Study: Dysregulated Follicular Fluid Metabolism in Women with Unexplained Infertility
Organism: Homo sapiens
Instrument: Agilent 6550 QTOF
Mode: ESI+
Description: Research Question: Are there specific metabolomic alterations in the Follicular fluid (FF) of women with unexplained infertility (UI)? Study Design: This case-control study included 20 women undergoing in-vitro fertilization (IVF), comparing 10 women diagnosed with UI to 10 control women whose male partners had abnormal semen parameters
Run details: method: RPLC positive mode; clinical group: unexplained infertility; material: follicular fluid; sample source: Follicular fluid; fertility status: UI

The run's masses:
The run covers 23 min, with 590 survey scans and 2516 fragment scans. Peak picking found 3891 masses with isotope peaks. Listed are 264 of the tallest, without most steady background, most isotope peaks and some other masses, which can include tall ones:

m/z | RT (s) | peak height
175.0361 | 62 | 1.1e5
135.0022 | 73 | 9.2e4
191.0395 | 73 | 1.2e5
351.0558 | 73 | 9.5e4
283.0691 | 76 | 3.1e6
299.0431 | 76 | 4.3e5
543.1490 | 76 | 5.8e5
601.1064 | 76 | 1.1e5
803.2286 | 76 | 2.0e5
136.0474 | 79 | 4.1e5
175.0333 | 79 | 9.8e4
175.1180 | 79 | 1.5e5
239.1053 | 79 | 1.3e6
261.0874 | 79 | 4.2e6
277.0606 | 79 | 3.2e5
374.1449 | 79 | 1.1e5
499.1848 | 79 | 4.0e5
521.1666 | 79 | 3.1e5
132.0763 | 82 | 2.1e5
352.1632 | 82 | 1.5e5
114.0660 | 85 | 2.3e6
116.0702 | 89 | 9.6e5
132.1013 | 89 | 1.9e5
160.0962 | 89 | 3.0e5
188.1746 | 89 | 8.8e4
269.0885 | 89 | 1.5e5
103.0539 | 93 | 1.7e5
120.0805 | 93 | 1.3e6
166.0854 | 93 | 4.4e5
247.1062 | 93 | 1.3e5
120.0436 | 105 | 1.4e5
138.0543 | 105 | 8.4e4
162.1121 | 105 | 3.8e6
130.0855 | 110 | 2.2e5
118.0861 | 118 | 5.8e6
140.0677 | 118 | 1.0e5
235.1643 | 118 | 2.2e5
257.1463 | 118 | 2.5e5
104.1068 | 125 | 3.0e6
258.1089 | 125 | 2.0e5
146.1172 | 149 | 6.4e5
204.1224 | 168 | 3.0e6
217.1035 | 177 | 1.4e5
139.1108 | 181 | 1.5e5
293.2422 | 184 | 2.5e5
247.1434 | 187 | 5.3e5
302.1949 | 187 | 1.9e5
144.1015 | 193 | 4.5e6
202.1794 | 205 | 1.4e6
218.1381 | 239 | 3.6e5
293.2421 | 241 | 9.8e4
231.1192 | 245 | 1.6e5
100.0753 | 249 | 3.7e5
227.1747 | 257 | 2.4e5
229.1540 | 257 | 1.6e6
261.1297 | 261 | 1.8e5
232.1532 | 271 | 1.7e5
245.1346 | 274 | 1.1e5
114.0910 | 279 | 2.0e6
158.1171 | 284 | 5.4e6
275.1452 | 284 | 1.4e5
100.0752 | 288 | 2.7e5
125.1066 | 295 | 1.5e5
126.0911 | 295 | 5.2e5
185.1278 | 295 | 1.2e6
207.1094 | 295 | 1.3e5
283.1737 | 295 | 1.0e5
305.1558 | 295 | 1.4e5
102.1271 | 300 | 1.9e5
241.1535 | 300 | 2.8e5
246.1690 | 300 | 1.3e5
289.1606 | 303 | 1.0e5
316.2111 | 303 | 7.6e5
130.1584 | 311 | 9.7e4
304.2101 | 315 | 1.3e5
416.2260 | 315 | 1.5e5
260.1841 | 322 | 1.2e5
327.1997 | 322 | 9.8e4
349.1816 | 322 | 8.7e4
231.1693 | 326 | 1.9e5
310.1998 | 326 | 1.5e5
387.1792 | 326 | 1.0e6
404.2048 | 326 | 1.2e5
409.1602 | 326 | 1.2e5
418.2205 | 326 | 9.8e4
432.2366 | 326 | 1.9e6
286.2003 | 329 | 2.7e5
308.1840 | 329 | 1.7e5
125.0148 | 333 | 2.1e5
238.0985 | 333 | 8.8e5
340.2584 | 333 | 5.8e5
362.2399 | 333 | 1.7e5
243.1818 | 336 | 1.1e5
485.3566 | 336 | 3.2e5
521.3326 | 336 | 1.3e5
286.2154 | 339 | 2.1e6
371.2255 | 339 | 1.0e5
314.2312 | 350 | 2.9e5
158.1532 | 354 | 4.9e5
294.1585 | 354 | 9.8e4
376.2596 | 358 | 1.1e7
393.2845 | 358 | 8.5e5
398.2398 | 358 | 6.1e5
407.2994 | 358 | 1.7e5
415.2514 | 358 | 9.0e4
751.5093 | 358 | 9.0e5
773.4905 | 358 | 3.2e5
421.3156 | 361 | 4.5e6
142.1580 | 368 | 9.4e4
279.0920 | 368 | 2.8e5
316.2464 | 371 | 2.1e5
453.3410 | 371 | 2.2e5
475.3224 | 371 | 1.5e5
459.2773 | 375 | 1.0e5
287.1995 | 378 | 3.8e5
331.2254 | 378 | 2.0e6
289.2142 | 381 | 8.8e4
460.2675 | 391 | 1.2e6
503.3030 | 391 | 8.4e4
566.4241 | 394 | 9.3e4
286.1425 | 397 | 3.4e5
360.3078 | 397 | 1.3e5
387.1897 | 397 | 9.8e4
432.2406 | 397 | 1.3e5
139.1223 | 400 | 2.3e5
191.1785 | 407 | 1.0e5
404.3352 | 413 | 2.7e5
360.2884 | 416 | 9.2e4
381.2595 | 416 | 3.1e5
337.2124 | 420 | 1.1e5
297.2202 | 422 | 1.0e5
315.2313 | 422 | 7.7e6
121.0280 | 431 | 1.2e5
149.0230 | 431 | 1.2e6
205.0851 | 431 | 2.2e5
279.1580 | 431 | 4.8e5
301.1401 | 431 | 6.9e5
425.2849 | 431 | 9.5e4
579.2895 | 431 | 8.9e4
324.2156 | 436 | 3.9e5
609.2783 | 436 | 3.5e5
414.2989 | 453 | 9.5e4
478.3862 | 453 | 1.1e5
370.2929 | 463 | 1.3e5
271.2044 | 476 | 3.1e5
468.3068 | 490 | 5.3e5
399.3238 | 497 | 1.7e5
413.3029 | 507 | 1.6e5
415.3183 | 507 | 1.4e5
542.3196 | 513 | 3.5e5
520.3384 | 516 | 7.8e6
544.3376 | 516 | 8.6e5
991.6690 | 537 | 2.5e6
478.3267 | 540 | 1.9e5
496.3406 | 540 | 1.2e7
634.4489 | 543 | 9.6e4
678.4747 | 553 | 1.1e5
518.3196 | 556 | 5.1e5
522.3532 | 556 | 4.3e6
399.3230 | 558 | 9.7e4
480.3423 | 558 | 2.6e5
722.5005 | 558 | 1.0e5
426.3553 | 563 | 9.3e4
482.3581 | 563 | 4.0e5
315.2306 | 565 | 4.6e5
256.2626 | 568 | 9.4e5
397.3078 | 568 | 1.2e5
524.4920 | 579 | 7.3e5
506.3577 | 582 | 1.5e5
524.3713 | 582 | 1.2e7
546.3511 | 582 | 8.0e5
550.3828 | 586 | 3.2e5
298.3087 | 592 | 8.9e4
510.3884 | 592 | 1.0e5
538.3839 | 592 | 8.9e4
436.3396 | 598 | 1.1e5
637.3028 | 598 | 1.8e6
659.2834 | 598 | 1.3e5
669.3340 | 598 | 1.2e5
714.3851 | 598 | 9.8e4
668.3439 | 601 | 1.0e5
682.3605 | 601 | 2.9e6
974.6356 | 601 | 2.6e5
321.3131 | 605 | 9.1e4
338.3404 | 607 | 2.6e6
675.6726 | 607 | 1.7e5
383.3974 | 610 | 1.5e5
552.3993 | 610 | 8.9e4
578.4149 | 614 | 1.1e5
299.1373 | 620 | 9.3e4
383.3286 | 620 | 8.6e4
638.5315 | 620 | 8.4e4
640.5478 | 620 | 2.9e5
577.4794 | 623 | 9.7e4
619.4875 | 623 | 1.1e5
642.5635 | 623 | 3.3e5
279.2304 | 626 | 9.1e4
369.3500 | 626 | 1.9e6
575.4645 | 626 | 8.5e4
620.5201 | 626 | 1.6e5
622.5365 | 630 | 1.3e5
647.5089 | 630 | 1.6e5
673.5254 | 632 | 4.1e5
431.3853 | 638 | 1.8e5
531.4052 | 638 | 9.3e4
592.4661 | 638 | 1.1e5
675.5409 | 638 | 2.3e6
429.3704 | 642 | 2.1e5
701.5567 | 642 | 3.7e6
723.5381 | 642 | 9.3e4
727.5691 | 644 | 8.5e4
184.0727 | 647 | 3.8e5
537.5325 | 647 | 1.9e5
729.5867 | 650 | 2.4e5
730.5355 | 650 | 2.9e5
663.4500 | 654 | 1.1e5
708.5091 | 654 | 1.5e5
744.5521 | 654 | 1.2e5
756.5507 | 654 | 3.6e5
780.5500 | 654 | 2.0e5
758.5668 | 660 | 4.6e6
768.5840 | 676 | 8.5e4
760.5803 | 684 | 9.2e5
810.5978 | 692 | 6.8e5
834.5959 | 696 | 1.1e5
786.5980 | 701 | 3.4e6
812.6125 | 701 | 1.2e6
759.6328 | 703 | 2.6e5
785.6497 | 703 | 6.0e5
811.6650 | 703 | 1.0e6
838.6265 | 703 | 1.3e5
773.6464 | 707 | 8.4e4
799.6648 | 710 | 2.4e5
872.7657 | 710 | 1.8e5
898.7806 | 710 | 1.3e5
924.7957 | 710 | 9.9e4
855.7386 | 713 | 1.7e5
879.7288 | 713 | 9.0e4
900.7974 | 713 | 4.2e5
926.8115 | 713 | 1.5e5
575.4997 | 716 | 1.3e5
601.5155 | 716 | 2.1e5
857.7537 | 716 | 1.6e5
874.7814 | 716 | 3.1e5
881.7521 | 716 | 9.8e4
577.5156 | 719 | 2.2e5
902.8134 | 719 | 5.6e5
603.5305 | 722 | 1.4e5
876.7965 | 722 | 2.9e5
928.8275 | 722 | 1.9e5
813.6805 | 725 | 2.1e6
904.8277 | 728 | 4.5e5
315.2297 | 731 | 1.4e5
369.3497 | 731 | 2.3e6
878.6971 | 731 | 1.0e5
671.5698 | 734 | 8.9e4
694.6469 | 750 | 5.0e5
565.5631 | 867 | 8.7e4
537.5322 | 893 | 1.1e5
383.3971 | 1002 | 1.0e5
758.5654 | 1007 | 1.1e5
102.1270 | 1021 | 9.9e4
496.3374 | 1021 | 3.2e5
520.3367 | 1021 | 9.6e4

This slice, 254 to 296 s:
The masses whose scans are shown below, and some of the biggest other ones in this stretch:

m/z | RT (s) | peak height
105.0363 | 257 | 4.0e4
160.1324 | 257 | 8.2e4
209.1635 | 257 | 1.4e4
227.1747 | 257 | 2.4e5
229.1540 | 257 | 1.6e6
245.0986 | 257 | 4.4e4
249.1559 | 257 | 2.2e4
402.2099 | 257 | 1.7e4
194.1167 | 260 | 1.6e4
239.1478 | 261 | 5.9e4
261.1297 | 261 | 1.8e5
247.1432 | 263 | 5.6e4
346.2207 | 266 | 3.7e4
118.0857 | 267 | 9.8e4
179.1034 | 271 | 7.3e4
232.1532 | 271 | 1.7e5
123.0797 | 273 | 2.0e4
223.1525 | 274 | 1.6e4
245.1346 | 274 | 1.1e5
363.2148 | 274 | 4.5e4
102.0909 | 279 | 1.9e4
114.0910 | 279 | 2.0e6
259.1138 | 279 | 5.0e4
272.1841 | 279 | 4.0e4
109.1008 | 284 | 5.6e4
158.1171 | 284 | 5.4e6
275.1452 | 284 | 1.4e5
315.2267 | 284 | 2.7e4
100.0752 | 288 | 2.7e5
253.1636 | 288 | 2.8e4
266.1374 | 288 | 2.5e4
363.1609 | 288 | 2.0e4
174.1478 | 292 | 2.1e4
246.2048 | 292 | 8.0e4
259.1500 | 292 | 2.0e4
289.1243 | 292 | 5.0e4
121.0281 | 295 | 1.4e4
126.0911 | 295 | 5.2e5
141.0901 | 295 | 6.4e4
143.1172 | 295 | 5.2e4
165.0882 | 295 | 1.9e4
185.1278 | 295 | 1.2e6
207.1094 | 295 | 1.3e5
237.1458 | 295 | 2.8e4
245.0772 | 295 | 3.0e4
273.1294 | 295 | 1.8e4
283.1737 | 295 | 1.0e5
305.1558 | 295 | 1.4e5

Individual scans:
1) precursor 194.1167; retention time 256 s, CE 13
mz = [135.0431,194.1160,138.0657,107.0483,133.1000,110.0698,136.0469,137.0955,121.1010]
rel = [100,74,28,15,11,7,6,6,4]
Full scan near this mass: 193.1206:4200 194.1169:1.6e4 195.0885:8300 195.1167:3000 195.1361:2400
Ion formula C11H16NO2+; adduct and structure open.
Peak formulas, by exact mass: 194.1160: C11H16NO2+ (precursor); 137.0955: C9H13O+; 135.0431: C8H7O2+; 133.1000: C10H13+; 121.1010: C9H13+; 107.0483: C7H7O+

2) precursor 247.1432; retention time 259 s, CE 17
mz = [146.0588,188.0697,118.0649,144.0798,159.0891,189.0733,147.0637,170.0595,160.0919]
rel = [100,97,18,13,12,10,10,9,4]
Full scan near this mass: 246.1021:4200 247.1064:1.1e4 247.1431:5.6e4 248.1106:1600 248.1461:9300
Ion formula C14H19N2O2+; adduct and structure open. Class: Carboxylic acids and derivatives.
Peak formulas, by exact mass: 188.0697: C11H10NO2+; 170.0595: C11H8NO+; 146.0588: C9H8NO+; 144.0798: C10H10N+; 118.0649: C8H8N+

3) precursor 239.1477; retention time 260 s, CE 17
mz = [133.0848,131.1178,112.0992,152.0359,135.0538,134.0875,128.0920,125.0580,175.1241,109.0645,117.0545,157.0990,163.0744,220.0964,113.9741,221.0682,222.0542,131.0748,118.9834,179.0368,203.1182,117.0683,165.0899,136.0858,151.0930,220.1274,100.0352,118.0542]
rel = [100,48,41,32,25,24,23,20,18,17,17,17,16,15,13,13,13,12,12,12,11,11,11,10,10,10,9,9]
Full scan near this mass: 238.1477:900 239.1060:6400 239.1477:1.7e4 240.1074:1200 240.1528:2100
Small ions: 136.0858 C7H10N3+, 109.0645 C7H9O+.

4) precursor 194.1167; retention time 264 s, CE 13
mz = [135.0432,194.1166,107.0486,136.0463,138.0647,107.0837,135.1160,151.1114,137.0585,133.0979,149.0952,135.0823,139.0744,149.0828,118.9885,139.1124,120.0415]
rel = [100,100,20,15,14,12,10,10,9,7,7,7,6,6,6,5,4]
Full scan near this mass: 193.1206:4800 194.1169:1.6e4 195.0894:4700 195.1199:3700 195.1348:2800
Ion formula C11H16NO2+; adduct and structure open.
Peak formulas, by exact mass: 194.1166: C11H16NO2+ (precursor); 151.1114: C10H15O+; 149.0952: C10H13O+; 139.0744: C8H11O2+; 137.0585: C8H9O2+; 135.1160: C10H15+; 135.0432: C8H7O2+; 107.0486: C7H7O+

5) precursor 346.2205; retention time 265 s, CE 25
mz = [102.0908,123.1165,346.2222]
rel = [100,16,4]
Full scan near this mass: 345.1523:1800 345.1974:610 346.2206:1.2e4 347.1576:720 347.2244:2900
Ion C17H32NO6+, likely [M+H]+ of C17H31NO6; structure open.
Peak formulas, by exact mass: 346.2222: C17H32NO6+ (precursor); 123.1165: C9H15+; 102.0908: C5H12NO+
Ranked candidates for C17H31NO6 [M+H]+: CC1(C)CC(OC(=O)CCC(=O)OCCO)CC(C)(C)N1CCO (in silico) 16%; CC1(C)CC(OCCOC(=O)CCC(=O)O)CC(C)(C)N1CCO (in silico) 5%; something else 79%

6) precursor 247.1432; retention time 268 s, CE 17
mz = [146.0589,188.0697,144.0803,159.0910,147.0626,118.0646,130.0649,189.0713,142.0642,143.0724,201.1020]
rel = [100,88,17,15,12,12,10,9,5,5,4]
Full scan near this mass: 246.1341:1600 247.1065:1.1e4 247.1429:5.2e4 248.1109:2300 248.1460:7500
Ion formula C14H19N2O2+; adduct and structure open. Class: Carboxylic acids and derivatives.
Peak formulas, by exact mass: 201.1020: C12H13N2O+; 188.0697: C11H10NO2+; 159.0910: C10H11N2+; 146.0589: C9H8NO+; 144.0803: C10H10N+; 142.0642: C10H8N+; 130.0649: C9H8N+; 118.0646: C8H8N+

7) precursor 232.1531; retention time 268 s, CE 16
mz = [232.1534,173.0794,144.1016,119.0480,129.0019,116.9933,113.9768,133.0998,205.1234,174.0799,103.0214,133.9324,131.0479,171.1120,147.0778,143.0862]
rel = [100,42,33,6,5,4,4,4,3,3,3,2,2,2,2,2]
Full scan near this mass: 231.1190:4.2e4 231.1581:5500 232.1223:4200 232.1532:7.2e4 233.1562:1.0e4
Ion formula C11H22NO4+; adduct and structure open.
Peak formulas, by exact mass: 232.1534: C11H22NO4+ (precursor); 173.0794: C8H13O4+; 144.1016: C7H14NO2+; 133.0998: C10H13+; 119.0480: C8H7O+

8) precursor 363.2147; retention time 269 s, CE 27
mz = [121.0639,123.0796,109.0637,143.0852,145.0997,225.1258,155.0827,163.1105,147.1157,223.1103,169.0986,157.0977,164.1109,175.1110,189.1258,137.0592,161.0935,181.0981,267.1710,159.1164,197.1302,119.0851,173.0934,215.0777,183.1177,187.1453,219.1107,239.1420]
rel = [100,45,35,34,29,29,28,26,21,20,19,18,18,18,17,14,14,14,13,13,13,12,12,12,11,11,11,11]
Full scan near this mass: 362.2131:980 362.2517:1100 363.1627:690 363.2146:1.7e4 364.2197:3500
Tentative: Hydrocortisone (C21H30O5, [M+H]+), OCC(=O)C1(O)CCC2C3CCC4=CC(=O)CCC4(C)C3C(O)CC21C, or a close isomer. Class: Lipids and lipid-like molecules / Steroids and steroid derivatives.
Peak formulas, by exact mass: 175.1110: C12H15O+; 163.1105: C11H15O+; 159.1164: C12H15+; 147.1157: C11H15+; 145.0997: C11H13+; 143.0852: C11H11+; 123.0796: C8H11O+; 121.0639: C8H9O+; 119.0851: C9H11+; 109.0637: C7H9O+

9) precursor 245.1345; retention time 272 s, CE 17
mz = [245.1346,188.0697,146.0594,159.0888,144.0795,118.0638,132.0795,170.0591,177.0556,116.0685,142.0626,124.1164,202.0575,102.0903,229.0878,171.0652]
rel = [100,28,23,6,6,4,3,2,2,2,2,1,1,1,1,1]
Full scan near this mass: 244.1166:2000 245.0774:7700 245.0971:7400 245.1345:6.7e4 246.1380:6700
Small ions: 132.0795 C9H10N+, 118.0638 C8H8N+.

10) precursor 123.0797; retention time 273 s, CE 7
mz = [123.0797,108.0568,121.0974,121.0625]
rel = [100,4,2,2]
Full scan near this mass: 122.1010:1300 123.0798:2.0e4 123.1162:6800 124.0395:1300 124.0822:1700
Tentative composition C8H11O+. A better scan would help confirm this.

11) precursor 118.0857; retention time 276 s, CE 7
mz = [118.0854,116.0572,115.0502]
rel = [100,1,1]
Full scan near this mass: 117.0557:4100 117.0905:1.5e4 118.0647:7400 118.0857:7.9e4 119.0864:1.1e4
Tentative composition C5H12NO2+. A better scan would help confirm this.

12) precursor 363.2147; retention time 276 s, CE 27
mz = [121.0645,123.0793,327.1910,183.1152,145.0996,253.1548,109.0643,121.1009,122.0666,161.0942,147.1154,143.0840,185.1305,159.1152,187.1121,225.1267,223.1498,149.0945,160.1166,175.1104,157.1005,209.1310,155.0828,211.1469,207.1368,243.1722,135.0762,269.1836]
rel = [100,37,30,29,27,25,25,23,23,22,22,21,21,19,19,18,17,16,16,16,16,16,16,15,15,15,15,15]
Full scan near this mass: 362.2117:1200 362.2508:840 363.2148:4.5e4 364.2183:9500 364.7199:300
Hydrocortisone, CC12CCC(=O)C=C1CCC1C2C(O)CC2(C)C1CCC2(O)C(=O)CO or a close isomer (C21H30O5, [M+H]+). Class: Steroids and steroid derivatives.
Peak formulas, by exact mass: 243.1722: C17H23O+; 211.1469: C16H19+; 207.1368: C13H19O2+; 185.1305: C14H17+; 183.1152: C14H15+; 175.1104: C12H15O+; 161.0942: C11H13O+; 159.1152: C12H15+; 157.1005: C12H13+; 149.0945: C10H13O+; 147.1154: C11H15+; 145.0996: C11H13+; 143.0840: C11H11+; 123.0793: C8H11O+; 121.1009: C9H13+; 121.0645: C8H9O+; 109.0643: C7H9O+
Ranked candidates for C21H30O5 [M+H]+: Hydrocortisone, CC12CCC(=O)C=C1CCC1C2C(O)CC2(C)C1CCC2(O)C(=O)CO 42%; CC12CCC(=O)C=C1CCC1C2C(O)CC2(C=O)C(C(O)CO)CCC12 13%; CC12CCC(=O)C=C1CCC1(O)C2CCC2(C)C1CCC2(O)C(=O)CO 7%; something else 38%

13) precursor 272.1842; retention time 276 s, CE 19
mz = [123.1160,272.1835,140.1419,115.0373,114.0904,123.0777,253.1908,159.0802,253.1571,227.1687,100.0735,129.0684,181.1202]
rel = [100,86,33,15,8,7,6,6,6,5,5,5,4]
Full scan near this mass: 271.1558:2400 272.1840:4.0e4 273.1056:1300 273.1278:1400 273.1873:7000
Tentative composition C14H26NO4+.
Peak formulas, by exact mass: 272.1835: C14H26NO4+ (precursor); 159.0802: C11H11O+; 140.1419: C9H18N+; 129.0684: C10H9+; 123.1160: C9H15+; 115.0373: C5H7O3+; 114.0904: C6H12NO+

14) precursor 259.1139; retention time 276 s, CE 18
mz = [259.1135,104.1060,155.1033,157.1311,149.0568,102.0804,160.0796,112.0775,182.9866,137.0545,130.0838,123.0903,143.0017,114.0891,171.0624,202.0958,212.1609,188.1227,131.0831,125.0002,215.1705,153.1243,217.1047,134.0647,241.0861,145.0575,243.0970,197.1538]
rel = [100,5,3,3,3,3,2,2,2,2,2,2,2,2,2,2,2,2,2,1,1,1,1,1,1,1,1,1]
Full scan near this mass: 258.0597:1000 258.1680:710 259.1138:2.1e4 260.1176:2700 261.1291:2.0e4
Small ions: 123.0903 C7H11N2+, 104.1060 C5H14NO+. Possible markers: 104.1060 (choline). Ranked ion formulas (unconfirmed): C8H15N6O4+ 0.11.

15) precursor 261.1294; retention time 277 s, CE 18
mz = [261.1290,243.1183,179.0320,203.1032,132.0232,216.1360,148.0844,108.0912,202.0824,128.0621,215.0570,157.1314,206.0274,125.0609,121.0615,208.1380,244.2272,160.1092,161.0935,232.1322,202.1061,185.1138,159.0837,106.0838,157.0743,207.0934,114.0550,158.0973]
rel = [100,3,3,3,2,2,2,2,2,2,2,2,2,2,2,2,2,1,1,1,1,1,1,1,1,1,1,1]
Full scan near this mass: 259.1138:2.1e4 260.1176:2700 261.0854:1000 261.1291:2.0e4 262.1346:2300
Mass differences fit H2O to 243.1183.

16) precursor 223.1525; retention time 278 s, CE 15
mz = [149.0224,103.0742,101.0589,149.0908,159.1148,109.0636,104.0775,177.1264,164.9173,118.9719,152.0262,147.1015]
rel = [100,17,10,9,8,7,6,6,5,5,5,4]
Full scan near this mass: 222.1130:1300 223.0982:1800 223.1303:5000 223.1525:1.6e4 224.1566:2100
Tentative composition C10H23O5+. Some main peaks are unassigned, so the spectrum may be mixed.

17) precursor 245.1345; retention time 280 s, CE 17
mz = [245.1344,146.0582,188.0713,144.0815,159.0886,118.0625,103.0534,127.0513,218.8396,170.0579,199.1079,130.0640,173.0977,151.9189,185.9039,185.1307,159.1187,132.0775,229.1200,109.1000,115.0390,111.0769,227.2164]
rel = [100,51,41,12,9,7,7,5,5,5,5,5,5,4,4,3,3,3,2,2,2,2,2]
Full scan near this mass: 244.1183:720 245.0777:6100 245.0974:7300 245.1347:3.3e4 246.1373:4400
Small ions: 103.0534 C8H7+.

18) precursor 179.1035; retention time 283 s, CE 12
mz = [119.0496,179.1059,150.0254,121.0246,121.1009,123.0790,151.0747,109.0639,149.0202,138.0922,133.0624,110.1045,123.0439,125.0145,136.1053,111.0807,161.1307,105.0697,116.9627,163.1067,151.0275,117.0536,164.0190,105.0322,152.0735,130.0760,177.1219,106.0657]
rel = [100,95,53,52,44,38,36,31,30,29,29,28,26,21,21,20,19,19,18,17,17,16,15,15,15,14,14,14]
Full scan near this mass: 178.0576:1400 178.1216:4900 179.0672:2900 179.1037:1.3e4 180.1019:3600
Mass differences fit C2H6O to 133.0624. Small ions: 163.1067 C6H15N2O3+, 117.0536 C5H9O3+, 109.0639 C7H9O+, 105.0697 C8H9+.

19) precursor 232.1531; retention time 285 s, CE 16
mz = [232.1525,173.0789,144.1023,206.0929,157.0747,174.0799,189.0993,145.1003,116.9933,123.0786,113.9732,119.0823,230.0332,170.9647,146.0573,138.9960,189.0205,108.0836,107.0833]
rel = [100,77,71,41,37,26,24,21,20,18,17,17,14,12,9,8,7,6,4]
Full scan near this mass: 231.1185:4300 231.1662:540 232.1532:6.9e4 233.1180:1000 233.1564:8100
Ion formula C11H22NO4+; adduct and structure open. A better scan would help confirm this.

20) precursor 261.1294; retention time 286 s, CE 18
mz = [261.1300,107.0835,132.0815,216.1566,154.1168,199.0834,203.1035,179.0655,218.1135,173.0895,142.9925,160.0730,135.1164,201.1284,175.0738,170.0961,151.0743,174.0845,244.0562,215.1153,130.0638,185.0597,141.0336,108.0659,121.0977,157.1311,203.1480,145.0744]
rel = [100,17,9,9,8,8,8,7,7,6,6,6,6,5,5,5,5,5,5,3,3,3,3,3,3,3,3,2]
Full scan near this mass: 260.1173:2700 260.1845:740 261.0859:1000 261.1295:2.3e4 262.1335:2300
Small ions: 135.1164 C10H15+.

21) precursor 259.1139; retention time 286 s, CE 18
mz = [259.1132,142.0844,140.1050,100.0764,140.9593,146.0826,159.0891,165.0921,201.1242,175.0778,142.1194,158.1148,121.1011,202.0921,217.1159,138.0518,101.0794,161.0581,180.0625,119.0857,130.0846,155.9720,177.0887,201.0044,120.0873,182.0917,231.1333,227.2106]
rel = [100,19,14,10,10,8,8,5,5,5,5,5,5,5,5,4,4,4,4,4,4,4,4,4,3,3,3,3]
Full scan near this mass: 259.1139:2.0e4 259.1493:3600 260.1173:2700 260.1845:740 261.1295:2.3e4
Small ions: 121.1011 C9H13+.

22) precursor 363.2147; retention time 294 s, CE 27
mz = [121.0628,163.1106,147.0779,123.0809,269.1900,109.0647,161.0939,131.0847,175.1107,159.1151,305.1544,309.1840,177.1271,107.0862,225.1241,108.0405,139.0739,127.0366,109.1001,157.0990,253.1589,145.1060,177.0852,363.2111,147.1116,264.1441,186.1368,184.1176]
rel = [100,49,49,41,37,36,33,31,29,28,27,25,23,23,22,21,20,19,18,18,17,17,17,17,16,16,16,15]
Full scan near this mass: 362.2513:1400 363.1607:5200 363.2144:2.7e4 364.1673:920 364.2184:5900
Ion formula C21H31O5+; adduct and structure open. A better scan would help confirm this.

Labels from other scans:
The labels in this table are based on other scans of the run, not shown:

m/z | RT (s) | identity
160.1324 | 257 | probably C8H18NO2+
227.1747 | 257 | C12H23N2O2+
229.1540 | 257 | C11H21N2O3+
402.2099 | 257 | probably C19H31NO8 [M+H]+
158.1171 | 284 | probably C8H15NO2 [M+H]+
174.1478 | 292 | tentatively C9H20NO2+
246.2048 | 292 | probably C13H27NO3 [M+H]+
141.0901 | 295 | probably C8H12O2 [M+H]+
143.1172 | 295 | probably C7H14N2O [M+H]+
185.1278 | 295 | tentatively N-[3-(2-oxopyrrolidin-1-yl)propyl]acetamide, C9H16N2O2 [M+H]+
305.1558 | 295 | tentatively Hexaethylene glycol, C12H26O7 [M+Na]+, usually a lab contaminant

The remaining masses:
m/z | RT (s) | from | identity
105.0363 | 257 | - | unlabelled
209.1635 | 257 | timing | probably [M+H-H2O]+ of the molecule that gives 227.1747 (C12H22N2O2)
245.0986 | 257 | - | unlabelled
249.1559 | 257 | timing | probably [M+Na]+ of the molecule that gives 227.1747 (C12H22N2O2)
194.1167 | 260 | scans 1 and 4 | C11H16NO2+
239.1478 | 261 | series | likely a PEG-type polymer or detergent, in a series with steps of C2H4O
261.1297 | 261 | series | likely a PEG-type polymer or detergent, in a series with steps of C2H4O
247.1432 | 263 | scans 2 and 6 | C14H19N2O2+
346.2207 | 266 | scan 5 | probably C17H31NO6 [M+H]+
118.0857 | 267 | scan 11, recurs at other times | tentatively C5H12NO2+ (perhaps background, or a peak's tail)
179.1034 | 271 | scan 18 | unlabelled
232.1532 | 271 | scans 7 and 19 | C11H22NO4+
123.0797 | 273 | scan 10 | tentatively C8H11O+
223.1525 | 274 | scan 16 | tentatively C10H23O5+ (the spectrum may be mixed)
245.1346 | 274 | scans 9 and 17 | unlabelled
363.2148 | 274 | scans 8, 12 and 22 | Hydrocortisone or an isomer, C21H30O5 [M+H]+
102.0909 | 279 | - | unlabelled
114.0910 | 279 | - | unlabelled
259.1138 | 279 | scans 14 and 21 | unlabelled
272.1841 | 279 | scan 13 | tentatively C14H26NO4+
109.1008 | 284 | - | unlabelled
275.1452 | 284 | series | likely a PEG-type polymer or detergent, in a series with steps of C2H4O
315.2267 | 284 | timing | probably [2M+H]+ of the molecule that gives 158.1171 (C8H15NO2)
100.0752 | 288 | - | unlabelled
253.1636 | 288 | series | likely a PEG-type polymer or detergent, in a series with steps of C2H4O
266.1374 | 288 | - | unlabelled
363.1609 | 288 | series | likely a PEG-type polymer or detergent, in a series with steps of C2H4O
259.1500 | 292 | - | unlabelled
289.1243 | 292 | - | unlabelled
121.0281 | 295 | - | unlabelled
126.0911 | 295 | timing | probably [M+H-NH3]+ of the molecule that gives 143.1172 (C7H14N2O)
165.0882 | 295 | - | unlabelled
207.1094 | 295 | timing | probably [M+Na]+ of the molecule that gives 185.1278 (tentatively N-[3-(2-oxopyrrolidin-1-yl)propyl]acetamide)
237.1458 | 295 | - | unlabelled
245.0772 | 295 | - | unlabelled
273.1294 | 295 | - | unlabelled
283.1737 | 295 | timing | probably [M+H]+ of the molecule that gives 305.1558 (tentatively Hexaethylene glycol), usually a lab contaminant

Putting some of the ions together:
- At 257 s, 3 masses probably come from one molecule, C12H22N2O2: 227.1747 [M+H]+, 249.1559 [M+Na]+ and 209.1635 [M+H-H2O]+.
- At 284 s, 2 masses probably come from one molecule, C8H15NO2: 158.1171 [M+H]+ and 315.2267 [2M+H]+.
- At 295 s, 2 masses probably come from one molecule, tentatively N-[3-(2-oxopyrrolidin-1-yl)propyl]acetamide (C9H16N2O2): 185.1278 [M+H]+ and 207.1094 [M+Na]+.
- At 295 s, 2 masses probably come from one molecule, tentatively Hexaethylene glycol (C12H26O7), usually a lab contaminant: 305.1558 [M+Na]+ and 283.1737 [M+H]+.
- At 295 s, 2 masses probably come from one molecule, C7H14N2O: 143.1172 [M+H]+ and 126.0911 [M+H-NH3]+.